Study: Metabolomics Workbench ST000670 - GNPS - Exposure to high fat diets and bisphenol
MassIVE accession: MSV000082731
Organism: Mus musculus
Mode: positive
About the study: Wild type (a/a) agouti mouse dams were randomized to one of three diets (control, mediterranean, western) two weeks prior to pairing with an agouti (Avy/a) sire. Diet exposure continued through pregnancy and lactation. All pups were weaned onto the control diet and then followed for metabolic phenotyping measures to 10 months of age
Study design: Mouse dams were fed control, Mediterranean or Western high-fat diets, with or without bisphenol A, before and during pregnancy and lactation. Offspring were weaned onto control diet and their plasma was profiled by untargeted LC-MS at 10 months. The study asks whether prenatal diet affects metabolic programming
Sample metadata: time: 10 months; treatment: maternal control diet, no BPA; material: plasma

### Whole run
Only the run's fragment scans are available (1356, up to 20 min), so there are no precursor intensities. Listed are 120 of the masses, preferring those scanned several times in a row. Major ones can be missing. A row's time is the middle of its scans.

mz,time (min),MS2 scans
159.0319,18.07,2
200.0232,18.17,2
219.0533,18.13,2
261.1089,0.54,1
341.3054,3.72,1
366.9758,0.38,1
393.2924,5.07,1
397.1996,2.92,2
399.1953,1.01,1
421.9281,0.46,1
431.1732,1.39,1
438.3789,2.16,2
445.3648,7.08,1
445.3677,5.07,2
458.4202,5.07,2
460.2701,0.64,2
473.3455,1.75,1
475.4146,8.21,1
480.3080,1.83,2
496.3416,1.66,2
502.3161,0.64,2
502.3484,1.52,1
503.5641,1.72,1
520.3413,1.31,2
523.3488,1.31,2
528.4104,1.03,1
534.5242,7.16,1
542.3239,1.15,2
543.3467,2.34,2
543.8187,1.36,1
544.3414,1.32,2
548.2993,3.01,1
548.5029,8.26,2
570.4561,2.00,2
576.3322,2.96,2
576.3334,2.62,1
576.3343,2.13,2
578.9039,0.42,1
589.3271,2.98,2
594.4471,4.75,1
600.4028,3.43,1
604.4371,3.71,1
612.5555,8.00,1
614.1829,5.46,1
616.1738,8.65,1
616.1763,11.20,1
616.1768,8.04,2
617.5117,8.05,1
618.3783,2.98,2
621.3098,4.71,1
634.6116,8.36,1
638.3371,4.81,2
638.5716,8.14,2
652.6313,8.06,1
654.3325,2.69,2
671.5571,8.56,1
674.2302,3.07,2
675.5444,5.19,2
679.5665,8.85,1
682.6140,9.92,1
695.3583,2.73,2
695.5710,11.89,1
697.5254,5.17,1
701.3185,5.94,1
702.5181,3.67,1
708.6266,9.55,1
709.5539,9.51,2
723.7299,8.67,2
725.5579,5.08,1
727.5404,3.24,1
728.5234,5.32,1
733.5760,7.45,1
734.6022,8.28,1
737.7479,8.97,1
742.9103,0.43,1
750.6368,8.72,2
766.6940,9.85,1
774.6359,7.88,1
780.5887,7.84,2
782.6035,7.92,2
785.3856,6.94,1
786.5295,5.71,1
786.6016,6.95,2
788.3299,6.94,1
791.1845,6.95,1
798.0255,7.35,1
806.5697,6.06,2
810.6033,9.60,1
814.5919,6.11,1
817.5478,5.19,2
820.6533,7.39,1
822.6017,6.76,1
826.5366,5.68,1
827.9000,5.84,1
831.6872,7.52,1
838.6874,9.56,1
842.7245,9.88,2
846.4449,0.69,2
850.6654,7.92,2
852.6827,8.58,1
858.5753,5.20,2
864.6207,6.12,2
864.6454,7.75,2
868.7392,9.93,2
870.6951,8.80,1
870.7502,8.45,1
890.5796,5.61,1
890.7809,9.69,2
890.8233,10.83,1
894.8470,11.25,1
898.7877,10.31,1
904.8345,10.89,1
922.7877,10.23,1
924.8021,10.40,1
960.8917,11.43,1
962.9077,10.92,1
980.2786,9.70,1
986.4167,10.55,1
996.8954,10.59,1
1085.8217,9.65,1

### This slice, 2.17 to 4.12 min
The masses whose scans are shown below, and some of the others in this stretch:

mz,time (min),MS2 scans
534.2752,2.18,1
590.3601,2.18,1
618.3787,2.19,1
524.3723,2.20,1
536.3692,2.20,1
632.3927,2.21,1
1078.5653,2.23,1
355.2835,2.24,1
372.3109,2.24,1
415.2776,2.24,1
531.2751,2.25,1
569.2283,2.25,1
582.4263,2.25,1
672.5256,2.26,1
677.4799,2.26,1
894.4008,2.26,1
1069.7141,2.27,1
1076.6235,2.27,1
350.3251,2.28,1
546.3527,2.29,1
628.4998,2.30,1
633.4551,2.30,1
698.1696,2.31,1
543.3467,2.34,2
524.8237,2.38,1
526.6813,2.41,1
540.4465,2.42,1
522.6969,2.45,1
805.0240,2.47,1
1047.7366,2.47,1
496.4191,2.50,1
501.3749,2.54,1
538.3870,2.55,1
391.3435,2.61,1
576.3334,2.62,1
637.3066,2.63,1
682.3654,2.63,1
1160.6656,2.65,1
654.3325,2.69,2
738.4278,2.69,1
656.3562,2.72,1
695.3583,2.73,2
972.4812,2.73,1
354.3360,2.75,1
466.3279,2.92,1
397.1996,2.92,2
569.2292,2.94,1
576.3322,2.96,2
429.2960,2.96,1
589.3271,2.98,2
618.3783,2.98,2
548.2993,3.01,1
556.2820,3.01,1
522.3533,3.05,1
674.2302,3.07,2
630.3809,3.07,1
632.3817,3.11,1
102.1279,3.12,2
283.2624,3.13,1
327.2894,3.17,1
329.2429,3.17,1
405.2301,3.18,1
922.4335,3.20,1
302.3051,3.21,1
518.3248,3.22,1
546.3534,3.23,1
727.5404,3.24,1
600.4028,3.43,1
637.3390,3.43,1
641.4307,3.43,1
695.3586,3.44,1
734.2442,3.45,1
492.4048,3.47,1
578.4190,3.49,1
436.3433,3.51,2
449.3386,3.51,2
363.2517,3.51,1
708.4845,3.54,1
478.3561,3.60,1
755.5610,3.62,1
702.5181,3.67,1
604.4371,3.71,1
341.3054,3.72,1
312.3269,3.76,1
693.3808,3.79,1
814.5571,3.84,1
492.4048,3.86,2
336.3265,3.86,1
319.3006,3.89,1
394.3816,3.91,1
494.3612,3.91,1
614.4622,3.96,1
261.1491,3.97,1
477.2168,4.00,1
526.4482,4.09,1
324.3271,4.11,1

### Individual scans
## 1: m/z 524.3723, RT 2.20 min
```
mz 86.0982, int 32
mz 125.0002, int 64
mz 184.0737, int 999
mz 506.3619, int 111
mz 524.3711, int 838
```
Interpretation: Ion formula C26H55NO7P+; adduct and structure open. Class: Glycerophospholipids.
Annotated peaks:
  m/z 125.0002 C2H6O4P+
  m/z 184.0737 C5H15NO4P+
  m/z 506.3619 C26H53NO6P+ (loss of H2O)
  m/z 524.3711 C26H55NO7P+ (precursor)

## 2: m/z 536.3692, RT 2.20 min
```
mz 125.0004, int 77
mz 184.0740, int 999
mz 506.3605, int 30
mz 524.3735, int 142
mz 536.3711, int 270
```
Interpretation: A weak lead: LPC 19:1, C27H54NO7P, [M+H]+.
Annotated peaks:
  m/z 125.0004 C2H6O4P+
  m/z 184.0740 C5H15NO4P+
  m/z 536.3711 C27H55NO7P+ (precursor)

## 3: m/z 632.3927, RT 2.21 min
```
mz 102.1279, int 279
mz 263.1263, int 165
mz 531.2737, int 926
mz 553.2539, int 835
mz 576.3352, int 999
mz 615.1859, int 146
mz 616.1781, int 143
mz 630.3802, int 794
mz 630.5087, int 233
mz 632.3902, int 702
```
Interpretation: Small ions: 102.1279 C6H16N+.

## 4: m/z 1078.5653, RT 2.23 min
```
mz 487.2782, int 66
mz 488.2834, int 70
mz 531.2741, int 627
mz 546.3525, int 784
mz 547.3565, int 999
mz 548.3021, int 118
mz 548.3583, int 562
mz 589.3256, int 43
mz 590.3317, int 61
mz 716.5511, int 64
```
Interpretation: Best ion formula, uncertain: C66H80NO12+. This ion alone may not settle the call. Much of the strong signal is not assigned to this ion.

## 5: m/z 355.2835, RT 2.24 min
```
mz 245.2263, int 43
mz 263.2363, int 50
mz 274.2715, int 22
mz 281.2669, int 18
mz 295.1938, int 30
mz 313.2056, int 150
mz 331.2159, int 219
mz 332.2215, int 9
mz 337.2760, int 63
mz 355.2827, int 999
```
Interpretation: Ion formula C19H40NaO4+; adduct and structure open. This ion alone may not settle the call.

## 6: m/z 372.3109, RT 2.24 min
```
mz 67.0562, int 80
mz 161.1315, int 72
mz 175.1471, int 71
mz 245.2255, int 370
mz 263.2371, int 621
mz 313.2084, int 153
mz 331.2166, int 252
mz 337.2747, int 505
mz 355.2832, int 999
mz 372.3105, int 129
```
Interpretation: Ion formula C21H42NO4+; adduct and structure open.
Annotated peaks:
  m/z 161.1315 C12H17+
  m/z 175.1471 C13H19+
  m/z 245.2255 C18H29+
  m/z 263.2371 C18H31O+
  m/z 337.2747 C21H37O3+ (loss of H2O + NH3)
  m/z 355.2832 C21H39O4+ (loss of NH3)
  m/z 372.3105 C21H42NO4+ (precursor)

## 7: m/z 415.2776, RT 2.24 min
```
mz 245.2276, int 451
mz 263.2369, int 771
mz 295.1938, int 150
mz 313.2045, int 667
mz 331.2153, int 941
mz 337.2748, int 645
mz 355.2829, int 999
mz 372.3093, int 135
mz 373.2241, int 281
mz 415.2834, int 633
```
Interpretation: Not annotated.

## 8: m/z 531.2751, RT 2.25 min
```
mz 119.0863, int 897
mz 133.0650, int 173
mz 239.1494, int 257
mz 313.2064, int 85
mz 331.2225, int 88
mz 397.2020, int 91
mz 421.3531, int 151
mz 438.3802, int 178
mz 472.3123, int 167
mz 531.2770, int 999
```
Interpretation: Best ion formula, uncertain: C33H39O6+. This ion alone may not settle the call.
Annotated peaks:
  m/z 119.0863 C9H11+
  m/z 133.0650 C9H9O+
  m/z 239.1494 C10H23O6+
  m/z 397.2020 C24H29O5+ (loss of C9H10O)
  m/z 531.2770 C33H39O6+ (precursor)

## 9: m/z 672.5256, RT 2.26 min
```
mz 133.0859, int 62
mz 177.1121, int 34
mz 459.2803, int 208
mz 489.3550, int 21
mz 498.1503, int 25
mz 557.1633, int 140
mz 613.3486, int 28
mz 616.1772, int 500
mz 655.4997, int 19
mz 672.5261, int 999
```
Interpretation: Likely formula C34H70O11 ([M+NH4]+, ion C34H74NO11+).

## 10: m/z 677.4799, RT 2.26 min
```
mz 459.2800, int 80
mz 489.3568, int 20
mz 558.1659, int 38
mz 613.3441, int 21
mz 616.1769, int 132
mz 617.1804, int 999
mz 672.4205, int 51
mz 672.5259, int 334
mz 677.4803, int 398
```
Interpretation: Elutes with scan 9, and the two masses fit one molecule, C34H70O11, as [M+NH4]+ there and [M+Na]+ here. So this ion is probably C34H70NaO11+.

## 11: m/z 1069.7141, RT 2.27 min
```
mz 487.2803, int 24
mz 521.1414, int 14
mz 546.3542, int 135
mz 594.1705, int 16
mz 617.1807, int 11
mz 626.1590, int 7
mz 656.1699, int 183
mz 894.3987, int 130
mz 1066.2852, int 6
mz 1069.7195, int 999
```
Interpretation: Ion formula C52H108N2NaO14P2+; adduct and structure open. This ion alone may not settle the call.

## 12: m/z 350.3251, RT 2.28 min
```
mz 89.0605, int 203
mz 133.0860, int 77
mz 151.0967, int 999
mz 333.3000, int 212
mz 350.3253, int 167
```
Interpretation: [M+NH4]+ of C19H40O4; probably 2-[2-(2-tridecoxyethoxy)ethoxy]ethanol, CCCCCCCCCCCCCOCCOCCOCCO or a near isomer.
Annotated peaks:
  m/z 151.0967 C6H15O4+ (loss of C13H29N)
  m/z 333.3000 C19H41O4+ (loss of NH3)
  m/z 350.3253 C19H44NO4+ (precursor)

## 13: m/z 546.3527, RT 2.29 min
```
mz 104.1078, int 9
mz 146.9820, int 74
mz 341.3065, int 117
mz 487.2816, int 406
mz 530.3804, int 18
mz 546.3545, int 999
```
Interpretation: Likely the lipid LPC 18:0 (C26H54NO7P, [M+Na]+).
Annotated peaks:
  m/z 146.9820 C2H5NaO4P+
  m/z 341.3065 C21H41O3+
  m/z 487.2816 C23H45NaO7P+ (loss of C3H9N)
  m/z 546.3545 C26H54NNaO7P+ (precursor)

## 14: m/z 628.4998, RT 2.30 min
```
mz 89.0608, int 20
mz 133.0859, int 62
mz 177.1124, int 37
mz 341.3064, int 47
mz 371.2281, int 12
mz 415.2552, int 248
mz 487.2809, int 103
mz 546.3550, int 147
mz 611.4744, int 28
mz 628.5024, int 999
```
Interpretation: Likely formula C32H66O10 ([M+NH4]+, ion C32H70NO10+).
Annotated peaks:
  m/z 89.0608 C4H9O2+
  m/z 133.0859 C6H13O3+
  m/z 177.1124 C8H17O4+
  m/z 341.3064 C21H41O3+
  m/z 371.2281 C16H35O9+
  m/z 415.2552 C18H39O10+
  m/z 611.4744 C32H67O10+ (loss of NH3)
Candidates for C32H66O10 [M+NH4]+, with the chance of each:
  CCCCCCCCCCCCCCOCCOCCOCCOCCOCCOCCOCCOCCOCCO: 0.44
  CCCCCCCCCCCCC(C)OCCOCCOCCOCCOCCOCCOCCOCCOCCO (in silico): 0.03
  other: 0.53

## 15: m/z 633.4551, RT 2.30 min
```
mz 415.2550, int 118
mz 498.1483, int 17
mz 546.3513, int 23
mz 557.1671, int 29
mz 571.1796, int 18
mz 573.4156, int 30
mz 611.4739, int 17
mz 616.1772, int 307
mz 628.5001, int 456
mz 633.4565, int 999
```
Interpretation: Appears at about the same time as scan 14, and the two masses fit one molecule, C32H66O10, as [M+NH4]+ there and [M+Na]+ here. So this ion is probably C32H66NaO10+.

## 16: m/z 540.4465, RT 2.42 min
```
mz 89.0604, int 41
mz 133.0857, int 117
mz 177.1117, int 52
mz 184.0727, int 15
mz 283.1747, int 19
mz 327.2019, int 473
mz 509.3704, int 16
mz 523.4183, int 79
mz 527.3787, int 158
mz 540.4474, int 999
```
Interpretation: Likely formula C28H58O8 ([M+NH4]+, ion C28H62NO8+).
Annotated peaks:
  m/z 327.2019 C14H31O8+
  m/z 523.4183 C28H59O8+ (loss of NH3)
  m/z 540.4474 C28H62NO8+ (precursor)
Candidates for C28H58O8 [M+NH4]+, with the chance of each:
  CCCCCCCCCCCCCCOCCOCCOCCOCCOCCOCCOCCO: 0.21
  CCCCCCCCCCCCC(C)OCCOCCOCCOCCOCCOCCOCCO (in silico): 0.05
  other: 0.74

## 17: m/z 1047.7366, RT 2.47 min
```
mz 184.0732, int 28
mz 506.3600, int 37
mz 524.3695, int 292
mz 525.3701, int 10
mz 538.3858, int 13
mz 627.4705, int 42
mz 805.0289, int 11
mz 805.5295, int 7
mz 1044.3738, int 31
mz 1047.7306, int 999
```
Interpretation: Ion formula C52H109N2O14P2+; adduct and structure open.

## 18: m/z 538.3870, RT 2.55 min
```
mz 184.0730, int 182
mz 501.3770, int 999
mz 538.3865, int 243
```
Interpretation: Ion formula C27H57NO7P+; adduct and structure open. A better scan would help confirm this.

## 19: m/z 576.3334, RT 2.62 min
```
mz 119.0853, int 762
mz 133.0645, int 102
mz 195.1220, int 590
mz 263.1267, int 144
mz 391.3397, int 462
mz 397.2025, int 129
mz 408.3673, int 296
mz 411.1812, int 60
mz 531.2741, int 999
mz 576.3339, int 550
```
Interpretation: Mass differences fit C2H7N to 531.2741. Small ions: 119.0853 C9H11+. Formula candidates: C32H50NO6S+ 0.11.

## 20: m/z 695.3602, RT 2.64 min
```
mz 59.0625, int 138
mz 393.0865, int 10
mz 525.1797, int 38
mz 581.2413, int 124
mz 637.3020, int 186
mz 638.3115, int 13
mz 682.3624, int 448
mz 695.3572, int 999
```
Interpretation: Best ion formula, uncertain: C35H57N2O8P2+. This ion alone may not settle the call.

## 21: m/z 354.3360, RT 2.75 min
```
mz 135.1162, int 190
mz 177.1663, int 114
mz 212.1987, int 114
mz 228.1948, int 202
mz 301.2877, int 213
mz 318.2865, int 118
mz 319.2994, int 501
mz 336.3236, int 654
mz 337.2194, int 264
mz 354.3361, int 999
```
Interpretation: Ion formula C22H44NO2+; adduct and structure open.
Annotated peaks:
  m/z 135.1162 C10H15+
  m/z 228.1948 C13H26NO2+ (loss of C9H18)
  m/z 301.2877 C22H37+ (loss of 2 H2O + NH3)
  m/z 319.2994 C22H39O+ (loss of H2O + NH3)
  m/z 336.3236 C22H42NO+ (loss of H2O)
  m/z 354.3361 C22H44NO2+ (precursor)

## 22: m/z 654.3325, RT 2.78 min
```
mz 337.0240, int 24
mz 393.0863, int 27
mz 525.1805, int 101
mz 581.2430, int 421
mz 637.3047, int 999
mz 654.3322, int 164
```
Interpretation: Best ion formula, uncertain: C33H54NO8P2+.
Annotated peaks:
  m/z 525.1805 C25H35O8P2+ (loss of C8H19N)
  m/z 581.2430 C29H43O8P2+ (loss of C4H11N)
  m/z 637.3047 C33H51O8P2+ (loss of NH3)
  m/z 654.3322 C33H54NO8P2+ (precursor)
Candidates for C33H50O8P2 [M+NH4]+, with the chance of each:
  CC(C)(C)c1ccc(OP2(=O)OCC3(CO2)COP(=O)(Oc2ccc(C(C)(C)C)cc2C(C)(C)C)OC3)c(C(C)(C)C)c1: 0.38
  other: 0.62

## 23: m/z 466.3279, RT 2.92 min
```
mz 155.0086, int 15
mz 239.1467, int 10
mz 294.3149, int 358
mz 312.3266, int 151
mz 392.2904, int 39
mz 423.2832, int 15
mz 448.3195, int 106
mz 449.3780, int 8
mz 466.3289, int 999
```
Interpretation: Likely formula C23H48NO6P ([M+H]+, ion C23H49NO6P+). Class: Glycerophospholipids.
Annotated peaks:
  m/z 294.3149 C20H40N+ (loss of C3H9O6P)
  m/z 312.3266 C20H42NO+ (loss of C3H7O5P)
  m/z 392.2904 C20H43NO4P+ (loss of C3H6O2)
  m/z 448.3195 C23H47NO5P+ (loss of H2O)
  m/z 466.3289 C23H49NO6P+ (precursor)

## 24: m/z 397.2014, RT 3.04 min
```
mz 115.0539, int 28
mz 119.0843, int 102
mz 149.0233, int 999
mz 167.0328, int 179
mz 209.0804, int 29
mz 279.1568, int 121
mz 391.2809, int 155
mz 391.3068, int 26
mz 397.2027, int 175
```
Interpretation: Best ion formula, uncertain: C24H29O5+.
Annotated peaks:
  m/z 119.0843 C9H11+
  m/z 149.0233 C8H5O3+
  m/z 167.0328 C8H7O4+
  m/z 397.2027 C24H29O5+ (precursor)

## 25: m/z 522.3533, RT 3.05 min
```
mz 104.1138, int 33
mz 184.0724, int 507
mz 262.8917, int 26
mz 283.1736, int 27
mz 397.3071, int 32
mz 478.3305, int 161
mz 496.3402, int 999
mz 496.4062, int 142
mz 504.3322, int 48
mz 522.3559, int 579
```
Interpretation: Ion formula C26H53NO7P+; adduct and structure open.
Annotated peaks:
  m/z 184.0724 C5H15NO4P+
  m/z 478.3305 C24H49NO6P+ (loss of C2H4O)
  m/z 496.3402 C24H51NO7P+ (loss of C2H2)
  m/z 522.3559 C26H53NO7P+ (precursor)

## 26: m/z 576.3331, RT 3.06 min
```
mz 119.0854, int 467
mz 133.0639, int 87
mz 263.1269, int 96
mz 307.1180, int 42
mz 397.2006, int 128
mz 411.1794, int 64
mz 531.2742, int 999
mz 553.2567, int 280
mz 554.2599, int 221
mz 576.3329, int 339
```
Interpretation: Mass differences fit C2H7N to 531.2742. Small ions: 119.0854 C9H11+. Formula candidates: C35H46NO6+ 0.16.

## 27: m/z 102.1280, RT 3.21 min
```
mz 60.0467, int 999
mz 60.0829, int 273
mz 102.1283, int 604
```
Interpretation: Best ion formula, uncertain: C6H16N+.

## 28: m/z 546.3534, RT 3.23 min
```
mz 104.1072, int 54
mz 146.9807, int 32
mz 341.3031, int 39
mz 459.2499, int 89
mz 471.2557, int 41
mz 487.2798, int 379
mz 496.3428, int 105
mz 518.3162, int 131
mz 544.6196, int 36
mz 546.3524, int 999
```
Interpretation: Likely formula C26H54NO7P ([M+Na]+, ion C26H54NNaO7P+). Class: Glycerophospholipids.
Annotated peaks:
  m/z 104.1072 C5H14NO+
  m/z 146.9807 C2H5NaO4P+
  m/z 341.3031 C21H41O3+
  m/z 459.2499 C21H41NaO7P+ (loss of C5H13N)
  m/z 487.2798 C23H45NaO7P+ (loss of C3H9N)
  m/z 496.3428 C24H51NO7P+ (loss of C2H3Na)
  m/z 546.3524 C26H54NNaO7P+ (precursor)

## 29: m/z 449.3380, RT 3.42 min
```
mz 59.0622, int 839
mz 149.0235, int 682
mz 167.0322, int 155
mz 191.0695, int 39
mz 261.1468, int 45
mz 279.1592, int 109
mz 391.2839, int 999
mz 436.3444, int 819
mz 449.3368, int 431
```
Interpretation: Ion formula C26H45N2O4+; adduct and structure open. This ion alone may not settle the call.

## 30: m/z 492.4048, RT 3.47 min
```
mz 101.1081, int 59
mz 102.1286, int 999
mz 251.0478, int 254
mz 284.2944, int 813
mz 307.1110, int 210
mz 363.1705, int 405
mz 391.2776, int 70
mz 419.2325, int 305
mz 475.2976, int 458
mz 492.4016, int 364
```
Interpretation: Best ion formula, uncertain: C30H54NO4+. A better scan would help confirm this.
Annotated peaks:
  m/z 102.1286 C6H16N+
  m/z 284.2944 C18H38NO+
  m/z 492.4016 C30H54NO4+ (precursor)

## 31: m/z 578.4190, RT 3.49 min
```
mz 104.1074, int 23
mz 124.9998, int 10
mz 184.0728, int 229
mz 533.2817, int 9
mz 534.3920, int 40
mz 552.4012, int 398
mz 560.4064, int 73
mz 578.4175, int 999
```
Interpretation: Lipid: LPC 22:1 (C30H60NO7P, [M+H]+).
Annotated peaks:
  m/z 104.1074 C5H14NO+
  m/z 184.0728 C5H15NO4P+
  m/z 534.3920 C28H57NO6P+ (loss of C2H4O)
  m/z 552.4012 C28H59NO7P+ (loss of C2H2)
  m/z 560.4064 C30H59NO6P+ (loss of H2O)
  m/z 578.4175 C30H61NO7P+ (precursor)

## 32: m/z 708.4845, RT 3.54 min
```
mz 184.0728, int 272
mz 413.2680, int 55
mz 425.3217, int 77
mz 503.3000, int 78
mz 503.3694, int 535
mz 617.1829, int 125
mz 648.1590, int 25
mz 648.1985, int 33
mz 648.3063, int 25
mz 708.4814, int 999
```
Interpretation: Formula candidates: C43H66NO7+ 0.17.

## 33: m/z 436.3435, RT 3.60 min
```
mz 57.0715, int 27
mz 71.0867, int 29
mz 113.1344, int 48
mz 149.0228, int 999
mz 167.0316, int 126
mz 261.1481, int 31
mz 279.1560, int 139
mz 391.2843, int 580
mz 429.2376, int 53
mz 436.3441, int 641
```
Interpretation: Likely formula C26H42O4 ([M+NH4]+, ion C26H46NO4+). Class: Benzene and substituted derivatives. A better scan would help confirm this.
Annotated peaks:
  m/z 149.0228 C8H5O3+
  m/z 391.2843 C24H39O4+ (loss of C2H7N)
  m/z 436.3441 C26H46NO4+ (precursor)

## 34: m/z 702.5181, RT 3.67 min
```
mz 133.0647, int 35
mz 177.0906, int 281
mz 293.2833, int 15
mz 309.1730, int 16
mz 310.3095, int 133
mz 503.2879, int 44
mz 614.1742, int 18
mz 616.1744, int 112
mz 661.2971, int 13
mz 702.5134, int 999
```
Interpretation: [M+H]+ of C39H67N5O6: Soblidotin, CCC(C)C(C(CC(=O)N1CCCC1C(OC)C(C)C(=O)NCCc1ccccc1)OC)N(C)C(=O)C(NC(=O)C(C(C)C)N(C)C)C(C)C, or an isomer much like it.
Annotated peaks:
  m/z 133.0647 C9H9O+
  m/z 177.0906 C11H13O2+
  m/z 293.2833 C20H37O+
  m/z 310.3095 C20H40NO+
  m/z 503.2879 C26H39N4O6+ (loss of C13H29N)
  m/z 702.5134 C39H68N5O6+ (precursor)
Candidates for C39H67N5O6 [M+H]+, with the chance of each:
  Soblidotin, CCC(C)C(C(CC(=O)N1CCCC1C(OC)C(C)C(=O)NCCc1ccccc1)OC)N(C)C(=O)C(NC(=O)C(C(C)C)N(C)C)C(C)C: 0.22
  other: 0.78

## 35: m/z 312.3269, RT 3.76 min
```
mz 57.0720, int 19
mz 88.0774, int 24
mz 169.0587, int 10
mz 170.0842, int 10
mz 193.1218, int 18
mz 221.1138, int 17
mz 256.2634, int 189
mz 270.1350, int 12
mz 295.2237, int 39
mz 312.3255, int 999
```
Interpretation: Likely formula C20H41NO ([M+H]+, ion C20H42NO+).
Annotated peaks:
  m/z 256.2634 C16H34NO+ (loss of C4H8)
  m/z 312.3255 C20H42NO+ (precursor)

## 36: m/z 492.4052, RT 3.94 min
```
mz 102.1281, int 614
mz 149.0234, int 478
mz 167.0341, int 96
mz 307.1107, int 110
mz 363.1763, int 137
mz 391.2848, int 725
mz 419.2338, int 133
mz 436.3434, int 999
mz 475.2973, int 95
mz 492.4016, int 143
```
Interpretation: Best ion formula, uncertain: C30H54NO4+.
Annotated peaks:
  m/z 102.1281 C6H16N+
  m/z 149.0234 C8H5O3+
  m/z 167.0341 C8H7O4+
  m/z 391.2848 C24H39O4+ (loss of C6H15N)
  m/z 436.3434 C26H46NO4+ (loss of C4H8)
  m/z 492.4016 C30H54NO4+ (precursor)

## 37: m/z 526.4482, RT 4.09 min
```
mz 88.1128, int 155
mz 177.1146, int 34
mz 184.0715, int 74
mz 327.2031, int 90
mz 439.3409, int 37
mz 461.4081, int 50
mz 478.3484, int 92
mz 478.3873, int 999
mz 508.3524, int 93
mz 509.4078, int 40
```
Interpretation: Small ions: 88.1128 C5H14N+. Formula candidates: C31H60NO5+ 0.44.

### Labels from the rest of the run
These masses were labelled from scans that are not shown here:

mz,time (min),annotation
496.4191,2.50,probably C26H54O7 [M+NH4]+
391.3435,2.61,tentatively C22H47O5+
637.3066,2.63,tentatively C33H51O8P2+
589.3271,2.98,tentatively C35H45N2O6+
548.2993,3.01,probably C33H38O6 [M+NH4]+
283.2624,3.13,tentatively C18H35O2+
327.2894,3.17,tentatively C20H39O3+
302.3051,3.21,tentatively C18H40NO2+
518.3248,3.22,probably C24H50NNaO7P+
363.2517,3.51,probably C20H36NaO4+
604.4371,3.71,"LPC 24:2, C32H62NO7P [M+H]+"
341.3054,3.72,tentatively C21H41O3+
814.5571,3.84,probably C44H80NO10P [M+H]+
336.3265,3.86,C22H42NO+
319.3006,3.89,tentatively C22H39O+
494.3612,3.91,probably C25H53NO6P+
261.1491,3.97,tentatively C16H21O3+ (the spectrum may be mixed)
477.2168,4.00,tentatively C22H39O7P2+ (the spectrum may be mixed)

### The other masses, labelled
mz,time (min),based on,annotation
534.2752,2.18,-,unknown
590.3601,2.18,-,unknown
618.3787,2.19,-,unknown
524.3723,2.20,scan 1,C26H55NO7P+
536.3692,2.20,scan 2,"tentatively LPC 19:1, C27H54NO7P [M+H]+"
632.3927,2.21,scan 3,unknown
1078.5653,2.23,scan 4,tentatively C66H80NO12+ (the spectrum may be mixed)
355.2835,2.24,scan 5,probably C19H40NaO4+
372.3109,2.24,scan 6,C21H42NO4+
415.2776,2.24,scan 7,unknown
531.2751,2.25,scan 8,tentatively C33H39O6+
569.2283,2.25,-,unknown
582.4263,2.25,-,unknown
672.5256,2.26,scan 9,probably C34H70O11 [M+NH4]+
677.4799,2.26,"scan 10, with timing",probably [M+Na]+ of the molecule that gives 672.5256 (C34H70O11)
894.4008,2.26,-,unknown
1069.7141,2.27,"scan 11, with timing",probably [2M+Na]+ of the molecule that gives 546.3527 (likely LPC 18:0)
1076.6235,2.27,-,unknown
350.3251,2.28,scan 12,"likely 2-[2-(2-tridecoxyethoxy)ethoxy]ethanol or an isomer, C19H40O4 [M+NH4]+, usually a lab contaminant"
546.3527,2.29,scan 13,"likely LPC 18:0, C26H54NO7P [M+Na]+"
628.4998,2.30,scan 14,probably C32H66O10 [M+NH4]+
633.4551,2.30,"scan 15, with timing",probably [M+Na]+ of the molecule that gives 628.4998 (C32H66O10)
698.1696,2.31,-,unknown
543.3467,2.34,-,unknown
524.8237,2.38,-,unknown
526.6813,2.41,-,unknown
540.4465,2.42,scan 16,probably C28H58O8 [M+NH4]+
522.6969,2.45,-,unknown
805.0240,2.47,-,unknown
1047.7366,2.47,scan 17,probably C52H109N2O14P2+
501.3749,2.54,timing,probably [M+Na]+ of the molecule that gives 496.4191 (C26H54O7)
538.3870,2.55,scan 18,probably C27H57NO7P+
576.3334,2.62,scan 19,unknown
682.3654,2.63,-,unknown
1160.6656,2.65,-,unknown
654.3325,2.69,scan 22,tentatively C33H54NO8P2+
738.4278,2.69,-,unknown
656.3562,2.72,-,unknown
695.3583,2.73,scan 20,tentatively C35H57N2O8P2+
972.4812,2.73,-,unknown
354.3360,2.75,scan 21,C22H44NO2+
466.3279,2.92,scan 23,probably C23H48NO6P [M+H]+
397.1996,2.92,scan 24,tentatively C24H29O5+
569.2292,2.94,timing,probably [M+K]+ of the molecule that gives 548.2993 (C33H38O6)
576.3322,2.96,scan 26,unknown
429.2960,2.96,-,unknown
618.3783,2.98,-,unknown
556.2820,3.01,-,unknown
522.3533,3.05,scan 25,C26H53NO7P+
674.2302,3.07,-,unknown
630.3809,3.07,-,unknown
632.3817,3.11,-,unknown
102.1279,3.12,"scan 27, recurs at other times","tentatively C6H16N+ (perhaps background, or a peak's tail)"
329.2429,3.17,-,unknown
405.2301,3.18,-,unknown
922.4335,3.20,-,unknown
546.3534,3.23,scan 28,probably C26H54NO7P [M+Na]+
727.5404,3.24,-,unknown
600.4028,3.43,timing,probably [M+Na]+ of the molecule that gives 578.4190 (LPC 22:1)
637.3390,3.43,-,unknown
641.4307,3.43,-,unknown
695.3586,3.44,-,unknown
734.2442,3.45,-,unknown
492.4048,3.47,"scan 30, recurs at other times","tentatively C30H54NO4+ (perhaps background, or a peak's tail)"
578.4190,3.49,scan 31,"LPC 22:1, C30H60NO7P [M+H]+"
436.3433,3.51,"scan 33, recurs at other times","probably C26H42O4 [M+NH4]+ (perhaps background, or a peak's tail)"
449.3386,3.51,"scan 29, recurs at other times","probably C26H45N2O4+ (perhaps background, or a peak's tail)"
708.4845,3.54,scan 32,unknown
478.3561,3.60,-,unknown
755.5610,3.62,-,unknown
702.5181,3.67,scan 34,"Soblidotin or an isomer, C39H67N5O6 [M+H]+"
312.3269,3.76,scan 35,probably C20H41NO [M+H]+
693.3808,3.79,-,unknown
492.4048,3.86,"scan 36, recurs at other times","tentatively C30H54NO4+ (perhaps background, or a peak's tail)"
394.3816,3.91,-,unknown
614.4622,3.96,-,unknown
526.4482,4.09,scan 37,unknown
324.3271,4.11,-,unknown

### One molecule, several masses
- At 2.26 min, 2 masses probably come from one molecule, C34H70O11: 672.5256 [M+NH4]+ and 677.4799 [M+Na]+.
- At 2.29 min, 2 masses probably come from one molecule, likely LPC 18:0 (C26H54NO7P): 546.3527 [M+Na]+ and 1069.7141 [2M+Na]+.
- At 2.30 min, 2 masses probably come from one molecule, C32H66O10: 628.4998 [M+NH4]+ and 633.4551 [M+Na]+.
- At 2.50 min, 2 masses probably come from one molecule, C26H54O7: 496.4191 [M+NH4]+ and 501.3749 [M+Na]+.
- At 3.01 min, 2 masses probably come from one molecule, C33H38O6: 548.2993 [M+NH4]+ and 569.2292 [M+K]+.
- At 3.49 min, 2 masses probably come from one molecule, LPC 22:1 (C30H60NO7P): 578.4190 [M+H]+ and 600.4028 [M+Na]+.